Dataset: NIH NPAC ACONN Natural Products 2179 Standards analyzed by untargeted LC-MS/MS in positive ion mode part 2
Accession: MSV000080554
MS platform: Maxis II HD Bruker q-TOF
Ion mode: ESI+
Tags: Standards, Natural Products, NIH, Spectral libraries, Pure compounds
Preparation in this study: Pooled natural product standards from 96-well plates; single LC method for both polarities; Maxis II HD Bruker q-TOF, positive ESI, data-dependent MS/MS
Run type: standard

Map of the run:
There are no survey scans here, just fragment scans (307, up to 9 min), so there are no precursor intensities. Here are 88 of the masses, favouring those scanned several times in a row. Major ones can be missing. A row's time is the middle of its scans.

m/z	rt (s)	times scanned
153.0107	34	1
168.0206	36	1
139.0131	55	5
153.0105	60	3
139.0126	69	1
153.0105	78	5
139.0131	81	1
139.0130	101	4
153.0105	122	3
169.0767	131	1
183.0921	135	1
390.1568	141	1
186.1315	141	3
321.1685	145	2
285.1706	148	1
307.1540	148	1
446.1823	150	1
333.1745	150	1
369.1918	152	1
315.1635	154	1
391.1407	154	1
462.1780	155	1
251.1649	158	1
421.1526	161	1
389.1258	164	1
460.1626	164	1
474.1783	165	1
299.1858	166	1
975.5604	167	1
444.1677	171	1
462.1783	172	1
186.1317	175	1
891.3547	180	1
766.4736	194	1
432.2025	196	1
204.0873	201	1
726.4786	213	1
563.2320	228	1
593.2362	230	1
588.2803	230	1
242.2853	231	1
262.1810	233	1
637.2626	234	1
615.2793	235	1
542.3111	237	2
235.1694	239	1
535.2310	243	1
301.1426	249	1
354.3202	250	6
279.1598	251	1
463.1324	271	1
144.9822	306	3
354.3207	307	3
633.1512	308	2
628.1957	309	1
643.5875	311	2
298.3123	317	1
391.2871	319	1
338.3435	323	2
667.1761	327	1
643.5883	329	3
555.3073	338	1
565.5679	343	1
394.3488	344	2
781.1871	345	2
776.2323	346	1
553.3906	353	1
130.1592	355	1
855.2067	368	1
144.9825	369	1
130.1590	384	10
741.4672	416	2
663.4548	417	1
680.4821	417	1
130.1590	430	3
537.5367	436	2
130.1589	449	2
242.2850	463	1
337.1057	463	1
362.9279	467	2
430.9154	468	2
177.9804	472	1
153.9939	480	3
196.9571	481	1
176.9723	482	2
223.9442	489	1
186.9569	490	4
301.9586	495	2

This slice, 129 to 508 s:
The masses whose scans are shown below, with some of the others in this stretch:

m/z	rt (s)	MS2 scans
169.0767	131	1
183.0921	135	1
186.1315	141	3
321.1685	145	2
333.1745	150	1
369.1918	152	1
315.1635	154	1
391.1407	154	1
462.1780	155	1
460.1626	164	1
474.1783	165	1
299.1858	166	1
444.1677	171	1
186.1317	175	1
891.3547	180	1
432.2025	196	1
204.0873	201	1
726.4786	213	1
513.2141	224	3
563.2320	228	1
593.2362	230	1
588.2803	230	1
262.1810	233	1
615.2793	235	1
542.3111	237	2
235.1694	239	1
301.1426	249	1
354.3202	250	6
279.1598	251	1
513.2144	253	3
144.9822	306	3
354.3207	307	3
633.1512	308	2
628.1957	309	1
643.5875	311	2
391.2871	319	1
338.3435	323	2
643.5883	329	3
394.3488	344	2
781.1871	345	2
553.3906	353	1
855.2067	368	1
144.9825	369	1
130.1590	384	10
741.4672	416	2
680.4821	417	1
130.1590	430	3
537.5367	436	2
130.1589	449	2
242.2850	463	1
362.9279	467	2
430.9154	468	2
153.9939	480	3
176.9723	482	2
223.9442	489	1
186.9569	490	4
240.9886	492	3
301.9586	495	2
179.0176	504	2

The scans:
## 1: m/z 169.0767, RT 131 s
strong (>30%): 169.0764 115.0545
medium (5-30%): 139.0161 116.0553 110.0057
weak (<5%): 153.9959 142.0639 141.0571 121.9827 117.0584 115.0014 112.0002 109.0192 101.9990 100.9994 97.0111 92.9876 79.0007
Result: C11H9N2+; most likely C11H8N2 as [M+H]+. No structure assigned.
Possible structures for C11H8N2 [M+H]+ (probability):
10% Norharman, c1ccc2c(c1)[nH]c1cnccc12
9% Carboline, c1ccc2c(c1)[nH]c1ncccc12
3% c1c[nH]c2cc3ccncc3c-2c1
78% other
Peak formulas, by exact mass:
115.0545 C9H7+ (C2H2N2 lost)
142.0639 C10H8N+ (HCN lost)
169.0764 C11H9N2+ (precursor)

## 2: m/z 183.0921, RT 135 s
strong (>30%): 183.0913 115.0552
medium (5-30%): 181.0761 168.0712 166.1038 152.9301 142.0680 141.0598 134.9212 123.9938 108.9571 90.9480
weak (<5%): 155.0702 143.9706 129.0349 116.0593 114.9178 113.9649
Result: Tentatively Harman, Cc1nccc2c1[nH]c1ccccc12 (C12H10N2, [M+H]+).

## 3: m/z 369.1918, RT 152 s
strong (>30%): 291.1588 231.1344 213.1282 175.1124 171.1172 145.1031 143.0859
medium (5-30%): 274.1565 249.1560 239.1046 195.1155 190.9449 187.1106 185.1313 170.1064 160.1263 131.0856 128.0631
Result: Tentative composition C19H29O7+.
Peak formulas, by exact mass:
131.0856 C10H11+
143.0859 C11H11+
145.1031 C11H13+
171.1172 C13H15+
175.1124 C12H15O+
185.1313 C14H17+
187.1106 C13H15O+
195.1155 C15H15+
239.1046 C16H15O2+
291.1588 C17H23O4+ (C2H6O3 lost)

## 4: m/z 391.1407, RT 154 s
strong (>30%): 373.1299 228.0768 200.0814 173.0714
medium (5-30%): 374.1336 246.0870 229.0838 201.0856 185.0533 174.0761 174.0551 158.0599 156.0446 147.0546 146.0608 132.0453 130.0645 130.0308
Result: C21H19N4O4+; most likely C21H18N4O4 as [M+H]+. No structure assigned.
Possible structures for C21H18N4O4 [M+H]+ (probability):
13% CC1N=C(O)C(CC2(O)C(O)=Nc3ccccc32)n2c1nc1ccccc1c2=O (in silico)
87% other
Peak formulas, by exact mass:
130.0645 C9H8N+
132.0453 C8H6NO+
146.0608 C9H8NO+
147.0546 C8H7N2O+
156.0446 C10H6NO+
158.0599 C10H8NO+
173.0714 C10H9N2O+
174.0551 C10H8NO2+
200.0814 C11H10N3O+
228.0768 C12H10N3O2+
229.0838 C14H13O3+
246.0870 C12H12N3O3+
373.1299 C21H17N4O3+ (H2O lost)

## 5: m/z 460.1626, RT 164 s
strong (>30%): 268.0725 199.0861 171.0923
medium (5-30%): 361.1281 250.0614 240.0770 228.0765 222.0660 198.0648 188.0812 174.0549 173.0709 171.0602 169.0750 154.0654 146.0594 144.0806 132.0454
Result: C24H22N5O5+; most likely C24H21N5O5 as [M+H]+. No structure assigned.
Possible structures for C24H21N5O5 [M+H]+ (probability):
19% 29-Hydroxyfumiquinazoline C, CC12NC(=O)C(CC3(O1)c1ccccc1N1C(=O)C(CO)NC13)n1c2nc2ccccc2c1=O
81% other
Peak formulas, by exact mass:
132.0454 C8H6NO+
144.0806 C10H10N+
146.0594 C9H8NO+
154.0654 C11H8N+
169.0750 C11H9N2+
171.0923 C11H11N2+
173.0709 C10H9N2O+
174.0549 C10H8NO2+
188.0812 C10H10N3O+
199.0861 C12H11N2O+
222.0660 C13H8N3O+
228.0765 C12H10N3O2+
240.0770 C13H10N3O2+
250.0614 C14H8N3O2+
268.0725 C14H10N3O3+
361.1281 C20H17N4O3+ (C4H5NO2 lost)

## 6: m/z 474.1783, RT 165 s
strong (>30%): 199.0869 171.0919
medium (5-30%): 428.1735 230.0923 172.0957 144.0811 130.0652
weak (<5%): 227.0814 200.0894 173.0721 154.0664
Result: C25H24N5O5+; most likely C25H23N5O5 as [M+H]+. No structure assigned. Likely class: Diazanaphthalenes.
Peak formulas, by exact mass:
130.0652 C9H8N+
144.0811 C10H10N+
154.0664 C11H8N+
171.0919 C11H11N2+
173.0721 C10H9N2O+
199.0869 C12H11N2O+
230.0923 C12H12N3O2+
428.1735 C24H22N5O3+ (CH2O2 lost)

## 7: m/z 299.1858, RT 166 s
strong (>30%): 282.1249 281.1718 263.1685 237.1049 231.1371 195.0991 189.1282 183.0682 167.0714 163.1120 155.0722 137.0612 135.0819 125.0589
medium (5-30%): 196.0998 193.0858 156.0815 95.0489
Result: Tentative composition C16H27O5+.
Peak formulas, by exact mass:
95.0489 C6H7O+
125.0589 C7H9O2+
135.0819 C9H11O+
137.0612 C8H9O2+
155.0722 C8H11O3+
163.1120 C11H15O+
167.0714 C9H11O3+
189.1282 C13H17O+
231.1371 C15H19O2+

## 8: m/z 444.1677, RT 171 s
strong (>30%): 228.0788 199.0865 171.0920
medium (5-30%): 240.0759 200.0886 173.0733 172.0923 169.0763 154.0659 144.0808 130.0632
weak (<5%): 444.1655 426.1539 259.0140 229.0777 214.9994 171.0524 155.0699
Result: Tentatively BRD-K35234321-001-01-9, CC1C(=O)N2c3ccccc3C3(O)CC4C(=O)NC(C)(c5nc6ccccc6c(=O)n54)N1C23 (C24H21N5O4, [M+H]+). Likely class: Diazanaphthalenes.
Possible structures for C24H21N5O4 [M+H]+ (probability):
54% BRD-K35234321-001-01-9, CC1C(=O)N2c3ccccc3C3(O)CC4C(=O)NC(C)(c5nc6ccccc6c(=O)n54)N1C23
4% CC1NC2N(C1=O)c1ccccc1C21CC2c3nc4ccccc4c(=O)n3C(O1)C(=O)N2C
3% Fumiquinazoline, CC1NC2N(C1=O)c1ccccc1C21CC2C(=O)NC(C)(O1)c1nc3ccccc3c(=O)n12
39% other
Peak formulas, by exact mass:
144.0808 C10H10N+
154.0659 C11H8N+
169.0763 C11H9N2+
171.0524 C5H7N4O3+
171.0920 C11H11N2+
173.0733 C10H9N2O+
199.0865 C12H11N2O+
426.1539 C24H20N5O3+ (H2O lost)
444.1655 C24H22N5O4+ (precursor)

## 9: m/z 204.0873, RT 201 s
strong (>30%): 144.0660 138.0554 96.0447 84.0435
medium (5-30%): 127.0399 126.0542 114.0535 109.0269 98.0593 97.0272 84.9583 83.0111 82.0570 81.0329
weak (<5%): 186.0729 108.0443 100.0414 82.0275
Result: The ion is C8H14NO5+. Likely class: Organooxygen compounds.
Possible structures for C8H15NO6 [M+H-H2O]+ (probability):
6% N-acetylglucosamine, CC(=O)NC1C(O)OC(CO)C(O)C1O
4% N-Acetyl-D-Mannosamine, CC(=O)NC(C=O)C(O)C(O)C(O)CO
90% other
Peak formulas, by exact mass:
81.0329 C5H5O+
82.0275 C4H4NO+
83.0111 C4H3O2+
84.0435 C4H6NO+
96.0447 C5H6NO+
97.0272 C5H5O2+
98.0593 C5H8NO+
100.0414 C4H6NO2+
108.0443 C6H6NO+
109.0269 C6H5O2+
114.0535 C5H8NO2+ (C3H6O3 lost)
126.0542 C6H8NO2+ (C2H6O3 lost)
127.0399 C6H7O3+ (C2H7NO2 lost)
138.0554 C7H8NO2+
144.0660 C6H10NO3+ (C2H4O2 lost)

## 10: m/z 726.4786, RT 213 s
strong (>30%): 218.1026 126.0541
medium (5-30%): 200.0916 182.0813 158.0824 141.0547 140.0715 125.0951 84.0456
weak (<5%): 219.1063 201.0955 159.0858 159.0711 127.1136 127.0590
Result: Tentative composition C39H68NO11+.
Possible structures for C39H67NO11 [M+H]+ (probability):
17% COCC1OC(OC2C(O)CC3(C)C4=CCC(C)(C(C)CCC5OC(C(C)(C)O)CCC5(C)O)C4CCC3OC2(C)C)C(NC(C)=O)C(O)C1O
14% COCC1OC(OC(C)(C)C2CCC3(C)C(O2)C(O)CC2(C)C(=C4CCC(O)C(C)(CCC(O)C(C)(C)O)C4)CCC23)C(NC(C)=O)C(O)C1O
69% other
Peak formulas, by exact mass:
84.0456 C4H6NO+
125.0951 C8H13O+
126.0541 C6H8NO2+
127.1136 C8H15O+
140.0715 C7H10NO2+
141.0547 C7H9O3+
158.0824 C7H12NO3+
182.0813 C9H12NO3+
200.0916 C9H14NO4+
218.1026 C9H16NO5+

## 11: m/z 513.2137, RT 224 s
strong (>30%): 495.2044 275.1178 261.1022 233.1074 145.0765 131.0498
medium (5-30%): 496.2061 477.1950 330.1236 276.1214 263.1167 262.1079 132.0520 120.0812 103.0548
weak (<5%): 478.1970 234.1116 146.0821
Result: C29H29N4O5+; most likely C29H28N4O5 as [M+H]+. No structure assigned. Likely class: Carboxylic acids and derivatives.
Peak formulas, by exact mass:
103.0548 C8H7+
120.0812 C8H10N+
131.0498 C9H7O+
145.0765 C9H9N2+
233.1074 C16H13N2+
261.1022 C17H13N2O+
275.1178 C18H15N2O+
330.1236 C20H16N3O2+
477.1950 C29H25N4O3+ (2 H2O lost)
495.2044 C29H27N4O4+ (H2O lost)

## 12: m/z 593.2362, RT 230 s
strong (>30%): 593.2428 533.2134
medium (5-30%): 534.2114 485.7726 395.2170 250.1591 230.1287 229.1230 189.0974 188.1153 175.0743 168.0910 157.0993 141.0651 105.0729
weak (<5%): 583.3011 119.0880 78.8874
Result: Tentative composition C31H38NaO10+.
Possible structures for C31H38O10 [M+Na]+ (probability):
14% 8-Acetoxyroridin H, CC(=O)OC1CC23COC(=O)C=C(C)CC4OC(C)C(C=CC=CC(=O)OC5CC(OC2C=C1C)C1(CO1)C53C)O4
86% other
Peak formulas, by exact mass:
395.2170 C23H32NaO4+
533.2134 C29H34NaO8+ (C2H4O2 lost)
593.2428 C31H38NaO10+ (precursor)

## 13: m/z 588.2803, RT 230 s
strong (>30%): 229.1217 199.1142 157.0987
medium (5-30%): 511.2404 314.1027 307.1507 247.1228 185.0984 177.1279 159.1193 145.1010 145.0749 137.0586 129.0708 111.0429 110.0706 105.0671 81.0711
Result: Tentative composition C31H42NO10+.
Peak formulas, by exact mass:
81.0711 C6H9+
111.0429 C6H7O2+
129.0708 C10H9+
137.0586 C8H9O2+
145.1010 C11H13+
177.1279 C12H17O+
185.0984 C13H13O+
199.1142 C14H15O+
229.1217 C15H17O2+
307.1507 C24H19+
314.1027 C17H16NO5+

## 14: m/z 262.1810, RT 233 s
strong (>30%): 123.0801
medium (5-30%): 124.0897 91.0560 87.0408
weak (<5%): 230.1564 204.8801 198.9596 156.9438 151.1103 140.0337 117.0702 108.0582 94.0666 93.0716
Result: Tentative composition C16H24NO2+.
Peak formulas, by exact mass:
91.0560 C7H7+
93.0716 C7H9+
117.0702 C9H9+
123.0801 C8H11O+
151.1103 C10H15O+

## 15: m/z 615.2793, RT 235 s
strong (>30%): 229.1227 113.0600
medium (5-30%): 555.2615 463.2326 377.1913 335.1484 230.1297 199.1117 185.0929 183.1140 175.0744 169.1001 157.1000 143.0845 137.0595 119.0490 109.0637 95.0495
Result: Tentative composition C33H43O11+.
Possible structures for C33H42O11 [M+H]+ (probability):
19% CC(=O)OCC1=CC2OC3CC4OC(=O)C=CC=CC(C(C)OC(C)=O)OCCC(C)=CC(=O)OCC2(CC1)C4(C)C31CO1
81% other
Peak formulas, by exact mass:
95.0495 C6H7O+
109.0637 C7H9O+
113.0600 C6H9O2+
119.0490 C8H7O+
137.0595 C8H9O2+
143.0845 C11H11+
157.1000 C12H13+
169.1001 C13H13+
175.0744 C11H11O2+
199.1117 C14H15O+
229.1227 C15H17O2+
335.1484 C18H23O6+
555.2615 C31H39O9+ (C2H4O2 lost)

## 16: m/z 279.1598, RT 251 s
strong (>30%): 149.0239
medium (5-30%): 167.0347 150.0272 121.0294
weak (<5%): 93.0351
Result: [M+H]+ of C16H22O4; a weak lead is Dibutyl phthalate, CCCCOC(=O)c1ccccc1C(=O)OCCCC or something close to it. Likely class: Benzene and substituted derivatives.
Peak formulas, by exact mass:
121.0294 C7H5O2+
149.0239 C8H5O3+
167.0347 C8H7O4+

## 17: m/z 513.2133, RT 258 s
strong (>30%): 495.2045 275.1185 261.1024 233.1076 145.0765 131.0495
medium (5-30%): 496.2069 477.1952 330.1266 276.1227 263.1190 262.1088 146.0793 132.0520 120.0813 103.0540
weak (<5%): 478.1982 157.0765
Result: C29H29N4O5+; most likely C29H28N4O5 as [M+H]+. No structure assigned. Likely class: Carboxylic acids and derivatives.
Peak formulas, by exact mass:
103.0540 C8H7+
120.0813 C8H10N+
131.0495 C9H7O+
145.0765 C9H9N2+
233.1076 C16H13N2+
261.1024 C17H13N2O+
263.1190 C17H15N2O+
275.1185 C18H15N2O+
477.1952 C29H25N4O3+ (2 H2O lost)
495.2045 C29H27N4O4+ (H2O lost)

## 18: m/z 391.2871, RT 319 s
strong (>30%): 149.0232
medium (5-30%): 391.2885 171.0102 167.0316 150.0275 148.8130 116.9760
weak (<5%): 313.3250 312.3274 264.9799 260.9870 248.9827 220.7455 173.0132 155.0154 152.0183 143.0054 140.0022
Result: Tentative composition C24H39O4+. Likely class: Benzene and substituted derivatives.
Peak formulas, by exact mass:
149.0232 C8H5O3+
391.2885 C24H39O4+ (precursor)

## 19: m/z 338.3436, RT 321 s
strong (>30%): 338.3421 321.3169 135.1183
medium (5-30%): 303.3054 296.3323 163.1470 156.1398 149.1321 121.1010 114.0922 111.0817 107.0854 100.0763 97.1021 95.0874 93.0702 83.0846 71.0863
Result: C22H44NO+; most likely C22H43NO as [M+H]+. No structure assigned. Likely class: Fatty Acyls.
Peak formulas, by exact mass:
71.0863 C5H11+
83.0846 C6H11+
93.0702 C7H9+
95.0874 C7H11+
97.1021 C7H13+
100.0763 C5H10NO+
107.0854 C8H11+
111.0817 C7H11O+
114.0922 C6H12NO+
121.1010 C9H13+
135.1183 C10H15+
149.1321 C11H17+
156.1398 C9H18NO+
163.1470 C12H19+
296.3323 C20H42N+ (C2H2O lost)
303.3054 C22H39+ (H2O + NH3 lost)
321.3169 C22H41O+ (NH3 lost)
338.3421 C22H44NO+ (precursor)

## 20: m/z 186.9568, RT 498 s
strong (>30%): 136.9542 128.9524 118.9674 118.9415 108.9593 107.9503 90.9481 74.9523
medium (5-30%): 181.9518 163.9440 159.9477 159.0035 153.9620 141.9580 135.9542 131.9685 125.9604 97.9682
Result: Reads as inorganic or metal-containing ion. This scan alone may not settle the call.

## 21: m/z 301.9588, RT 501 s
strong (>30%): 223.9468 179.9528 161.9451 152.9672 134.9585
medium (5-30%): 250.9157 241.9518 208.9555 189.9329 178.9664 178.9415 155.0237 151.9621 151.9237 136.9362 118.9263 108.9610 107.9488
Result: Reads as inorganic or metal-containing ion. This scan alone may not settle the call.

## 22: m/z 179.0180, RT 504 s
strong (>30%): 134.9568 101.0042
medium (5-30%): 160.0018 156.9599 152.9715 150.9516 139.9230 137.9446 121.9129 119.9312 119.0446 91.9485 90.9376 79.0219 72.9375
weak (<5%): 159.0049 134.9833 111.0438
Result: The ion is C4H12NaO2S2+. Another ion of the same compound would help confirm this. Much of the strong signal is not assigned to this ion.

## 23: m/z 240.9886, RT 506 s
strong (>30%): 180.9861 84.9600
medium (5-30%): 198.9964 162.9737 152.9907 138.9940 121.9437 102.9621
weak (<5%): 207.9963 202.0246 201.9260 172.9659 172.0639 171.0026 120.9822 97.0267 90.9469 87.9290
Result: Reads as inorganic or metal-containing ion.

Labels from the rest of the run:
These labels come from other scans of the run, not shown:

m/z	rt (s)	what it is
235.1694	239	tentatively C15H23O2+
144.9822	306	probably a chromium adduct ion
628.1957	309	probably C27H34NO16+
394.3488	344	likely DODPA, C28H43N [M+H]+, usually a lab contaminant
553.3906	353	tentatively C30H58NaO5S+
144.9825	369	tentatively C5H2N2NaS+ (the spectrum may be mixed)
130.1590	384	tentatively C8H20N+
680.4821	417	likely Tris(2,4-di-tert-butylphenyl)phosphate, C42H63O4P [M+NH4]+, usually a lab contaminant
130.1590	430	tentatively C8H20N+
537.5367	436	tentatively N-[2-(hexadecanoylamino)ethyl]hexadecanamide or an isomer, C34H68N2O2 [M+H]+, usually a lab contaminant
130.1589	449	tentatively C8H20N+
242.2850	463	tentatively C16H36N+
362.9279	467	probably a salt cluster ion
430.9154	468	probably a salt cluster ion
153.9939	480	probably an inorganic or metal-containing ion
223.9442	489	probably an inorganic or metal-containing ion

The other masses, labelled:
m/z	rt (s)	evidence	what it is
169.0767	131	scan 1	probably C11H8N2 [M+H]+
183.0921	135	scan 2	tentatively Harman, C12H10N2 [M+H]+
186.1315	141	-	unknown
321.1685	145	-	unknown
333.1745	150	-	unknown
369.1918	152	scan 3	tentatively C19H29O7+
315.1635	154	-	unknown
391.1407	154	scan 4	probably C21H18N4O4 [M+H]+
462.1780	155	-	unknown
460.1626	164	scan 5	probably C24H21N5O5 [M+H]+
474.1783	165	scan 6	probably C25H23N5O5 [M+H]+
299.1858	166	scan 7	tentatively C16H27O5+
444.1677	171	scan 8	tentatively BRD-K35234321-001-01-9, C24H21N5O4 [M+H]+
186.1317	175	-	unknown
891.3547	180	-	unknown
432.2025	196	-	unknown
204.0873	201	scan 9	C8H14NO5+
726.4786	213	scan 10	tentatively C39H68NO11+
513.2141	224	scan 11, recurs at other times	probably C29H28N4O5 [M+H]+ (perhaps background, or a peak's tail)
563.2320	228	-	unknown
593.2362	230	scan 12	tentatively C31H38NaO10+
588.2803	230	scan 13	tentatively C31H42NO10+
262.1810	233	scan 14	tentatively C16H24NO2+
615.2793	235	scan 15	tentatively C33H43O11+
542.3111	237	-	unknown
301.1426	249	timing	probably [M+Na]+ of the molecule that gives 279.1598 (tentatively Dibutyl phthalate or an isomer), usually a lab contaminant
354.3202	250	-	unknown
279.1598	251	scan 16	tentatively Dibutyl phthalate or an isomer, C16H22O4 [M+H]+, usually a lab contaminant
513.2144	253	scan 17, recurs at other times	probably C29H28N4O5 [M+H]+ (perhaps background, or a peak's tail)
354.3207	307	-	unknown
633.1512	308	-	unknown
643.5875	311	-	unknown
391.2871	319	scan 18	tentatively C24H39O4+
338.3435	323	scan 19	probably C22H43NO [M+H]+
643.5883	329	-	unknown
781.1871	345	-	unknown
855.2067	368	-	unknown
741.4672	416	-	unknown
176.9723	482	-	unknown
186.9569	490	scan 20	probably an inorganic or metal-containing ion
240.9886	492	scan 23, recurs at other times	probably an inorganic or metal-containing ion (perhaps background, or a peak's tail)
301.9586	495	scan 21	probably an inorganic or metal-containing ion
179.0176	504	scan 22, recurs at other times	probably C4H12NaO2S2+ (the spectrum may be mixed) (perhaps background, or a peak's tail)

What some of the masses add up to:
- At 251 s, 2 masses probably come from one molecule, tentatively Dibutyl phthalate or an isomer (C16H22O4), usually a lab contaminant: 279.1598 [M+H]+ and 301.1426 [M+Na]+.